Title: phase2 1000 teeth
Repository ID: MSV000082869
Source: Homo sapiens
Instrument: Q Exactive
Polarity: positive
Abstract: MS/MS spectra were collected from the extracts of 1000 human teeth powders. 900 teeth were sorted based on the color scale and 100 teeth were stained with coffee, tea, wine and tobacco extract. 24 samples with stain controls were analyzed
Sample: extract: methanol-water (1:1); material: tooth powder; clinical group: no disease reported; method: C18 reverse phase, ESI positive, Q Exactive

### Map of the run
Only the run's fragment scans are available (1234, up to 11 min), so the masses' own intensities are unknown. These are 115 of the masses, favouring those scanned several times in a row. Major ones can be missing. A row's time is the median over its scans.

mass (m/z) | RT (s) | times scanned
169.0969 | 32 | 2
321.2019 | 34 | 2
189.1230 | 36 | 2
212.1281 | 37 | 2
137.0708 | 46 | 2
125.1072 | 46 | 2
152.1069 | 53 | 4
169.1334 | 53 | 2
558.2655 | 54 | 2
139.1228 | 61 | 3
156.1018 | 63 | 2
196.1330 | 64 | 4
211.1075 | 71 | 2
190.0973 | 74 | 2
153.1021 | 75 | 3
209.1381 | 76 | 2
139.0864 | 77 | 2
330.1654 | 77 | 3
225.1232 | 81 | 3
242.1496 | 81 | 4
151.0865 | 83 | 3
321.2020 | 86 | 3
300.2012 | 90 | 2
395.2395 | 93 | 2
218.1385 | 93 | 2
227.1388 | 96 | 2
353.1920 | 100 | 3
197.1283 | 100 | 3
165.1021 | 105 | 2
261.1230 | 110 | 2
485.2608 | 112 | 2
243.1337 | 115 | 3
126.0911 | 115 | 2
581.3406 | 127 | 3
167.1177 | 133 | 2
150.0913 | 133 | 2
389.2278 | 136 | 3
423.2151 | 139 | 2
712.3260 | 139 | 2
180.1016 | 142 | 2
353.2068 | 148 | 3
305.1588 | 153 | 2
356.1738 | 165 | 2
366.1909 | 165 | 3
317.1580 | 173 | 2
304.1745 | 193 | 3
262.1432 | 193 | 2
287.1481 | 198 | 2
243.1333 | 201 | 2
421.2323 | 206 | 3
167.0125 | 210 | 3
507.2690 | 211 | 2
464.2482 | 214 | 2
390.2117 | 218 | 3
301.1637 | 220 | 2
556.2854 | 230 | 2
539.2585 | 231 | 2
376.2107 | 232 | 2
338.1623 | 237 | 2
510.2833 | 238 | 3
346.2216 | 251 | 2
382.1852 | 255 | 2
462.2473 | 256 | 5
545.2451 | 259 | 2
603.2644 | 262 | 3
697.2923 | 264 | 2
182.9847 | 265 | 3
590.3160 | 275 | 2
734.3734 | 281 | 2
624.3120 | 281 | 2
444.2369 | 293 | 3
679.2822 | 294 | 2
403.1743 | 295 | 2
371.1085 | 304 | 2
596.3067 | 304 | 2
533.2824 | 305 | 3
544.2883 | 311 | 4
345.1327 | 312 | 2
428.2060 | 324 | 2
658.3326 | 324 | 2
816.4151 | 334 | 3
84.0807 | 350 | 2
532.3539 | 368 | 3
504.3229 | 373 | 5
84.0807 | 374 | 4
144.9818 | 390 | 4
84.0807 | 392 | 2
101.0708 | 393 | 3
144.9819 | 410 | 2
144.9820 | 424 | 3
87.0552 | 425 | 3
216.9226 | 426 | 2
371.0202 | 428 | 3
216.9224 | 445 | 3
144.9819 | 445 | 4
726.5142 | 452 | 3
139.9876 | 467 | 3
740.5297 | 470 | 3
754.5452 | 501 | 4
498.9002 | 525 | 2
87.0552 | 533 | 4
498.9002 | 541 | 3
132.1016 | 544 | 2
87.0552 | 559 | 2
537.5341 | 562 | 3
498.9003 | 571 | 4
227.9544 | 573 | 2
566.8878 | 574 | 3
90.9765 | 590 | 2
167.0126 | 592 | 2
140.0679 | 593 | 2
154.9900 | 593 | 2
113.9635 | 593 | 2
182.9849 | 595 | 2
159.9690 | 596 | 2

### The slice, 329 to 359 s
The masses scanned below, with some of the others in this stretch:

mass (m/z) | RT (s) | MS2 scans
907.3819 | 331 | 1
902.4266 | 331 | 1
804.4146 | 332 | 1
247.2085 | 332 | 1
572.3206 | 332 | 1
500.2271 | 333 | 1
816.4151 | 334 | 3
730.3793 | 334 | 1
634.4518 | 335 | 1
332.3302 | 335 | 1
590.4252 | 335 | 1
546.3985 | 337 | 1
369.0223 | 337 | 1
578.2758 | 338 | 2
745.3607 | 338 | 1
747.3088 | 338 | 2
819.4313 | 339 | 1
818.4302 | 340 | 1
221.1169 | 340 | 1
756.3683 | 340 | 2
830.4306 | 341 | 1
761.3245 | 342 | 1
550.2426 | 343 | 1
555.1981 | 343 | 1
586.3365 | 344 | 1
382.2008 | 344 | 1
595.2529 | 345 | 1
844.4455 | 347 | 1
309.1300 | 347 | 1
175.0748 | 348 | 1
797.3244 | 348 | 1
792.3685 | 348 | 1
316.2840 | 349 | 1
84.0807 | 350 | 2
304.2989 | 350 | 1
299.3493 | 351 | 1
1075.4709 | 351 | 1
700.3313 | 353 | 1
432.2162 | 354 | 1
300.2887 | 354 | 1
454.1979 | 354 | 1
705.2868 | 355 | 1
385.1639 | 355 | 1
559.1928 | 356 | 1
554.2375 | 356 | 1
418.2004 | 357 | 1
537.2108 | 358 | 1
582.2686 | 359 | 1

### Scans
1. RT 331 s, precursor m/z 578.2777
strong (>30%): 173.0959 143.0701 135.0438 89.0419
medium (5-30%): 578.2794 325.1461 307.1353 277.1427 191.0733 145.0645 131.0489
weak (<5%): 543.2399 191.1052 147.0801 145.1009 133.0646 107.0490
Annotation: C30H44NO8S+; most likely C30H40O8S as [M+NH4]+. No structure assigned. Estimated probability 0.92. Class: Benzene and substituted derivatives.
Structure candidates for C30H40O8S [M+NH4]+, most likely first:
- C=C(C)C(=O)OCC(O)COc1ccc(C(C)(C)c2ccc(OCC(O)COC(=O)C(C)(C)SC)cc2)cc1 (in silico) (12%)
- not listed (88%)
Peak assignments:
- m/z 578.2794 C30H44NO8S+ (precursor)
- m/z 325.1461 C17H25O4S+
- m/z 307.1353 C17H23O3S+
- m/z 277.1427 C16H21O4+
- m/z 191.0733 C8H15O3S+
- m/z 173.0959 C12H13O+
- m/z 145.0645 C10H9O+
- m/z 143.0701 C7H11O3+
- m/z 135.0438 C8H7O2+
- m/z 131.0489 C9H7O+
- m/z 89.0419 C4H9S+

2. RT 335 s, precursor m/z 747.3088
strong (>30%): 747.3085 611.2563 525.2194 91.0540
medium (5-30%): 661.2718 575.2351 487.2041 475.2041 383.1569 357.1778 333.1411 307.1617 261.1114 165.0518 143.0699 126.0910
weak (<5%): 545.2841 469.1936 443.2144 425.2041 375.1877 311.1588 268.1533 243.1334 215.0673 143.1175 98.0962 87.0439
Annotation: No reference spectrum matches. No formula scored well. By mass alone: 91.0540 C7H7+, 87.0439 C4H7O2+.

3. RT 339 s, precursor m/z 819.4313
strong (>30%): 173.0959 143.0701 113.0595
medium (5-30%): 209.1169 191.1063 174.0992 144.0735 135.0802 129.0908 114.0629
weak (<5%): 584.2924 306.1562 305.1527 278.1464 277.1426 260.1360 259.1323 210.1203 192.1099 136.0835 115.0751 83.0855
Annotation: C43H64NO14+; most likely C43H60O14 as [M+NH4]+. No structure assigned. The selected precursor is its M+1 isotope peak. Estimated probability 0.79.

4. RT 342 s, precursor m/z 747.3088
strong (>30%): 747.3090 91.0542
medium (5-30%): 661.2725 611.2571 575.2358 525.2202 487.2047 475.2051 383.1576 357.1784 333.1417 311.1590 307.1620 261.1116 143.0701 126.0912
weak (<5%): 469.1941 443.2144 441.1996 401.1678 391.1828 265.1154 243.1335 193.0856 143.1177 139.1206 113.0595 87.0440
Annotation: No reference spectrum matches. No formula scored well. By mass alone: 91.0542 C7H7+, 87.0440 C4H7O2+.

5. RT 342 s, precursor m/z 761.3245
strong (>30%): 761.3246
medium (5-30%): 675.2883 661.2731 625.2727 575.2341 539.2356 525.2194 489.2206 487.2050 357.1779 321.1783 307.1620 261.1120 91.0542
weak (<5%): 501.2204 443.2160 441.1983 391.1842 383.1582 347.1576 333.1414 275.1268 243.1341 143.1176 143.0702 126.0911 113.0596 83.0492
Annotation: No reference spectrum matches. No formula scored well. By mass alone: 91.0542 C7H7+.

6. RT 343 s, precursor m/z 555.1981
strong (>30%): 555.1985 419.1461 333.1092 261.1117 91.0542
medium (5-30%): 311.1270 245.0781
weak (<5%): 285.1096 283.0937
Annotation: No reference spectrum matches. Tentative formulas, best first: C31H32NaO8+ 0.26. By mass alone: 91.0542 C7H7+.

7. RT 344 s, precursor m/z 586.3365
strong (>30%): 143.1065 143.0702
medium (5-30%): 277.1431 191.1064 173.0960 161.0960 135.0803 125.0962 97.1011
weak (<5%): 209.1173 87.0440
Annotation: C33H48NO8+; most likely C33H44O8 as [M+NH4]+. No structure assigned. Estimated probability 0.98. Class: Benzene and substituted derivatives.
Peak assignments:
- m/z 277.1431 C16H21O4+
- m/z 209.1173 C12H17O3+
- m/z 191.1064 C12H15O2+
- m/z 173.0960 C12H13O+
- m/z 161.0960 C11H13O+
- m/z 143.1065 C8H15O2+
- m/z 143.0702 C7H11O3+
- m/z 135.0803 C9H11O+
- m/z 125.0962 C8H13O+
- m/z 97.1011 C7H13+

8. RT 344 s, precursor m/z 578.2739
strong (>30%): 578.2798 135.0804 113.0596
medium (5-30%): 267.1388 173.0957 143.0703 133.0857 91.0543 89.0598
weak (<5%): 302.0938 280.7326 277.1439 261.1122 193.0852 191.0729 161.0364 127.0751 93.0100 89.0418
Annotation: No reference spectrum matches. Tentative formulas, best first: C33H40NO8+ 0.34. By mass alone: 91.0543 C7H7+, 89.0598 C4H9O2+.

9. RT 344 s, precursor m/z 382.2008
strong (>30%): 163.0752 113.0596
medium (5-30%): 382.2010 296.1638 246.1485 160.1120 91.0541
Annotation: C23H28NO4+; most likely C23H27NO4 as [M+H]+. No structure assigned. Estimated probability 0.73.
Peak assignments:
- m/z 382.2010 C23H28NO4+ (precursor)
- m/z 296.1638 C19H22NO2+
- m/z 246.1485 C15H20NO2+
- m/z 163.0752 C10H11O2+
- m/z 160.1120 C11H14N+
- m/z 113.0596 C6H9O2+
- m/z 91.0541 C7H7+

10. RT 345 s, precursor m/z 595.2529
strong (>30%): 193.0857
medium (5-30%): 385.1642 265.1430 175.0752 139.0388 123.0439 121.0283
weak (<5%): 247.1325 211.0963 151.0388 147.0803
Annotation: Ion formula probably C33H39O10+. Estimated probability 0.51.
Peak assignments:
- m/z 385.1642 C22H25O6+
- m/z 265.1430 C15H21O4+
- m/z 247.1325 C15H19O3+
- m/z 193.0857 C11H13O3+
- m/z 175.0752 C11H11O2+
- m/z 151.0388 C8H7O3+
- m/z 147.0803 C10H11O+
- m/z 139.0388 C7H7O3+
- m/z 123.0439 C7H7O2+
- m/z 121.0283 C7H5O2+

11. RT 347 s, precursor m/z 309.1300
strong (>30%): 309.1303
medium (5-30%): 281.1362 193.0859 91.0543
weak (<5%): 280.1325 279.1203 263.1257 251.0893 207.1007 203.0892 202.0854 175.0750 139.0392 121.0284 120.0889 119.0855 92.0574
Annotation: Ion formula probably C14H22NaO6+. A better scan would help confirm this. Estimated probability 0.70.
Peak assignments:
- m/z 309.1303 C14H22NaO6+ (precursor)
- m/z 281.1362 C13H22NaO5+
- m/z 279.1203 C13H20NaO5+
- m/z 263.1257 C13H20NaO4+
- m/z 251.0893 C11H16NaO5+
- m/z 207.1007 C12H15O3+
- m/z 203.0892 C7H16NaO5+
- m/z 193.0859 C11H13O3+
- m/z 175.0750 C11H11O2+
- m/z 139.0392 C7H7O3+
- m/z 121.0284 C7H5O2+
- m/z 119.0855 C9H11+
- m/z 91.0543 C7H7+

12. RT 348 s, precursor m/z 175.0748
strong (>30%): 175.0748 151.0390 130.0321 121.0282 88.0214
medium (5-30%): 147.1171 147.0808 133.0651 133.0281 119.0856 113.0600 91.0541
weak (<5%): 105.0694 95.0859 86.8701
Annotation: Ion formula probably C11H11O2+.

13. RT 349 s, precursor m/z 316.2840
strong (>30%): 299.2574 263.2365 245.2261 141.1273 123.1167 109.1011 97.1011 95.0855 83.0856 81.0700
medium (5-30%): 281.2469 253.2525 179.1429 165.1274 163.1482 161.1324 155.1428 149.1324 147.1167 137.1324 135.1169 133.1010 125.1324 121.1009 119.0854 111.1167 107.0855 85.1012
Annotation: Composition C18H38NO3+; not identified further. Estimated probability 1.00. Class: Fatty Acyls.
Peak assignments:
- m/z 299.2574 C18H35O3+
- m/z 281.2469 C18H33O2+
- m/z 263.2365 C18H31O+
- m/z 253.2525 C17H33O+
- m/z 245.2261 C18H29+
- m/z 165.1274 C11H17O+
- m/z 163.1482 C12H19+
- m/z 161.1324 C12H17+
- m/z 155.1428 C10H19O+
- m/z 149.1324 C11H17+
- m/z 147.1167 C11H15+
- m/z 141.1273 C9H17O+
- m/z 137.1324 C10H17+
- m/z 135.1169 C10H15+
- m/z 133.1010 C10H13+
- m/z 125.1324 C9H17+
- m/z 123.1167 C9H15+
- m/z 121.1009 C9H13+
- m/z 119.0854 C9H11+
- m/z 111.1167 C8H15+
- m/z 109.1011 C8H13+
- m/z 107.0855 C8H11+
- m/z 97.1011 C7H13+
- m/z 95.0855 C7H11+
- m/z 85.1012 C6H13+
- m/z 83.0856 C6H11+
- m/z 81.0700 C6H9+

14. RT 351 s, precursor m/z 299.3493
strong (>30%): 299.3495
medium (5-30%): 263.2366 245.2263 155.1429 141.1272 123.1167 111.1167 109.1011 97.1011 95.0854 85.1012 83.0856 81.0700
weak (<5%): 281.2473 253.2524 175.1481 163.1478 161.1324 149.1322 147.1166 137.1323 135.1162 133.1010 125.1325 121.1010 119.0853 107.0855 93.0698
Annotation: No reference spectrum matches. No formula scored well. By mass alone: 97.1011 C7H13+, 95.0854 C7H11+, 93.0698 C7H9+, 85.1012 C6H13+, 83.0856 C6H11+, 81.0700 C6H9+.

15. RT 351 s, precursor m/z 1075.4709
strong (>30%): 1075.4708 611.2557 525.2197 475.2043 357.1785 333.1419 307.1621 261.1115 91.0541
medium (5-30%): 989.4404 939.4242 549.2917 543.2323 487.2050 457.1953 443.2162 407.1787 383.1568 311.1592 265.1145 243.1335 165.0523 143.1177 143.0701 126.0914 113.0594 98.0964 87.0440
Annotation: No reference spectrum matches. No formula scored well. By mass alone: 98.0964 C6H12N+, 91.0541 C7H7+, 87.0440 C4H7O2+.

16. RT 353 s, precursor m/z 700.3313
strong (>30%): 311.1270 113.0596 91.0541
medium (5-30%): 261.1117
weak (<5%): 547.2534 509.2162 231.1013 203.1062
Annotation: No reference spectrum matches. Tentative formulas, best first: C37H50NO12+ 0.17. By mass alone: 91.0541 C7H7+.

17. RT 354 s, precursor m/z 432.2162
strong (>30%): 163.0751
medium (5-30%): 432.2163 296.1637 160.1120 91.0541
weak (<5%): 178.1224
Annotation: Ion formula probably C27H30NO4+. Estimated probability 0.69.
Peak assignments:
- m/z 432.2163 C27H30NO4+ (precursor)
- m/z 296.1637 C19H22NO2+
- m/z 163.0751 C10H11O2+
- m/z 160.1120 C11H14N+
- m/z 91.0541 C7H7+

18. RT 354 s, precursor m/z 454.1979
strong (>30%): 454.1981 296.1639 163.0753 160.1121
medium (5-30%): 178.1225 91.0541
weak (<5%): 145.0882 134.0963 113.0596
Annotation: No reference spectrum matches. Tentative formulas, best first: C22H33NO7P+ 0.28; C24H28N3O6+ 0.09. By mass alone: 160.1121 C11H14N+, 91.0541 C7H7+.

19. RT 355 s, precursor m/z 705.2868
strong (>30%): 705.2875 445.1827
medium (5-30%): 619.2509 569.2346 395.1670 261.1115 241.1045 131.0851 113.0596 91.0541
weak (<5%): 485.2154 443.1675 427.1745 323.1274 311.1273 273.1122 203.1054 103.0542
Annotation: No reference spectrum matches. Tentative formulas, best first: C37H46NaO12+ 0.13. By mass alone: 131.0851 C10H11+, 103.0542 C8H7+, 91.0541 C7H7+.

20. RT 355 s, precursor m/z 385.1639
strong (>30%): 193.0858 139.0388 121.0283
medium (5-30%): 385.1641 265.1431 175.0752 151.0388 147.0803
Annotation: Composition C22H25O6+; not identified further. Estimated probability 0.95.
Peak assignments:
- m/z 385.1641 C22H25O6+ (precursor)
- m/z 265.1431 C15H21O4+
- m/z 193.0858 C11H13O3+
- m/z 175.0752 C11H11O2+
- m/z 151.0388 C8H7O3+
- m/z 147.0803 C10H11O+
- m/z 139.0388 C7H7O3+
- m/z 121.0283 C7H5O2+

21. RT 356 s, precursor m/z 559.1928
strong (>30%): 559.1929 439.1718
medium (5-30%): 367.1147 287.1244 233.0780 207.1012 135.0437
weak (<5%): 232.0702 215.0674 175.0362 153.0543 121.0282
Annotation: Ion formula probably C30H32NaO9+. Estimated probability 0.76. Class: Benzene and substituted derivatives. This ion alone may not settle the call.
Peak assignments:
- m/z 559.1929 C30H32NaO9+ (precursor)
- m/z 367.1147 C19H20NaO6+
- m/z 287.1244 C15H20NaO4+
- m/z 233.0780 C11H14NaO4+
- m/z 215.0674 C11H12NaO3+
- m/z 207.1012 C12H15O3+
- m/z 135.0437 C8H7O2+

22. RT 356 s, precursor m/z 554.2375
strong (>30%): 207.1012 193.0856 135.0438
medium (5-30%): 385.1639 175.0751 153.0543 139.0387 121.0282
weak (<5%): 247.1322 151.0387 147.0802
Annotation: Ion formula probably C30H36NO9+. Estimated probability 0.51.
Peak assignments:
- m/z 385.1639 C22H25O6+
- m/z 207.1012 C12H15O3+
- m/z 193.0856 C11H13O3+
- m/z 175.0751 C11H11O2+
- m/z 153.0543 C8H9O3+
- m/z 139.0387 C7H7O3+
- m/z 135.0438 C8H7O2+
- m/z 121.0282 C7H5O2+

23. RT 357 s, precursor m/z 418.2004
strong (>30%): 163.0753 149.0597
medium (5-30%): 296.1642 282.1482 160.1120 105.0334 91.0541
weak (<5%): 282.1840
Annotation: Ion formula probably C26H28NO4+. Estimated probability 0.52.
Structure candidates for C26H27NO4 [M+H]+, most likely first:
- COCc1ccc(C(=O)N2CCc3cc(OC)c(OC)cc3C2c2ccccc2)cc1 (14%)
- not listed (86%)
Peak assignments:
- m/z 296.1642 C19H22NO2+
- m/z 282.1482 C18H20NO2+
- m/z 163.0753 C10H11O2+
- m/z 160.1120 C11H14N+
- m/z 149.0597 C9H9O2+
- m/z 105.0334 C7H5O+
- m/z 91.0541 C7H7+

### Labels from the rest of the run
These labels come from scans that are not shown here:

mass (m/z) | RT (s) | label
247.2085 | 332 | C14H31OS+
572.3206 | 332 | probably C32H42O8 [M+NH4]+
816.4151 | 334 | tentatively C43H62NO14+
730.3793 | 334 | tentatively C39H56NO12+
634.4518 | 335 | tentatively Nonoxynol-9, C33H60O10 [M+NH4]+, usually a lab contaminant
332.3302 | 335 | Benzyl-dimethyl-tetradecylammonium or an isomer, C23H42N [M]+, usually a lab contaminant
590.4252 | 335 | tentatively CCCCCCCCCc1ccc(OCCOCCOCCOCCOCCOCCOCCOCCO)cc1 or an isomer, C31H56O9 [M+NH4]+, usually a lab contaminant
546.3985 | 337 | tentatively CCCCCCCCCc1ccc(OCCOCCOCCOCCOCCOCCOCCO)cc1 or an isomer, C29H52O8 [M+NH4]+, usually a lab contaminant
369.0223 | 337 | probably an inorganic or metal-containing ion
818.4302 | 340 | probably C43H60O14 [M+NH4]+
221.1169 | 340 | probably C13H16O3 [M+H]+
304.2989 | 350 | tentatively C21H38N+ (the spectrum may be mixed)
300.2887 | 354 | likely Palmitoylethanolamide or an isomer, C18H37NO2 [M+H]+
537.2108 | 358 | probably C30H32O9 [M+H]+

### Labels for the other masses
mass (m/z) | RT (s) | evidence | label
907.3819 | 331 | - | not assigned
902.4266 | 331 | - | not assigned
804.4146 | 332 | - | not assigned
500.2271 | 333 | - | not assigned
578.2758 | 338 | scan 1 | probably C30H40O8S [M+NH4]+
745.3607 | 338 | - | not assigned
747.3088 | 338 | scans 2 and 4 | not assigned
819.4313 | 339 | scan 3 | perhaps an isotope peak of C43H64NO14+
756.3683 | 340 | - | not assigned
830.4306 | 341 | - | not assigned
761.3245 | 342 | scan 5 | not assigned
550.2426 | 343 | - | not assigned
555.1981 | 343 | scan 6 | not assigned
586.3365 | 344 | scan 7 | probably C33H44O8 [M+NH4]+
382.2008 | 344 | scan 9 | probably C23H27NO4 [M+H]+
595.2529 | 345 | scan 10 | tentatively C33H39O10+
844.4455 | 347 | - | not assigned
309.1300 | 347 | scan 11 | tentatively C14H22NaO6+
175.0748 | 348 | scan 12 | tentatively C11H11O2+
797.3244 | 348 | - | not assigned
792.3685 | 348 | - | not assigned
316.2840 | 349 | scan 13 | C18H38NO3+
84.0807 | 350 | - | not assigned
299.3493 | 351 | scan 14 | not assigned
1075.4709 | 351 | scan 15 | not assigned
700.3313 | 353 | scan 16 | not assigned
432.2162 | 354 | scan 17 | tentatively C27H30NO4+
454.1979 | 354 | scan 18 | not assigned
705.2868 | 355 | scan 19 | not assigned
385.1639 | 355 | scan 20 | C22H25O6+
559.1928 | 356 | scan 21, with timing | probably [M+Na]+ of the molecule that gives 537.2108 (C30H32O9)
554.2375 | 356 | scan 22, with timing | probably [M+NH4]+ of the molecule that gives 537.2108 (C30H32O9)
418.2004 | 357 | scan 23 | tentatively C26H28NO4+
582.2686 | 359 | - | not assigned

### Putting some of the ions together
- At 358 s, 3 masses probably come from one molecule, C30H32O9: 537.2108 [M+H]+, 559.1928 [M+Na]+ and 554.2375 [M+NH4]+.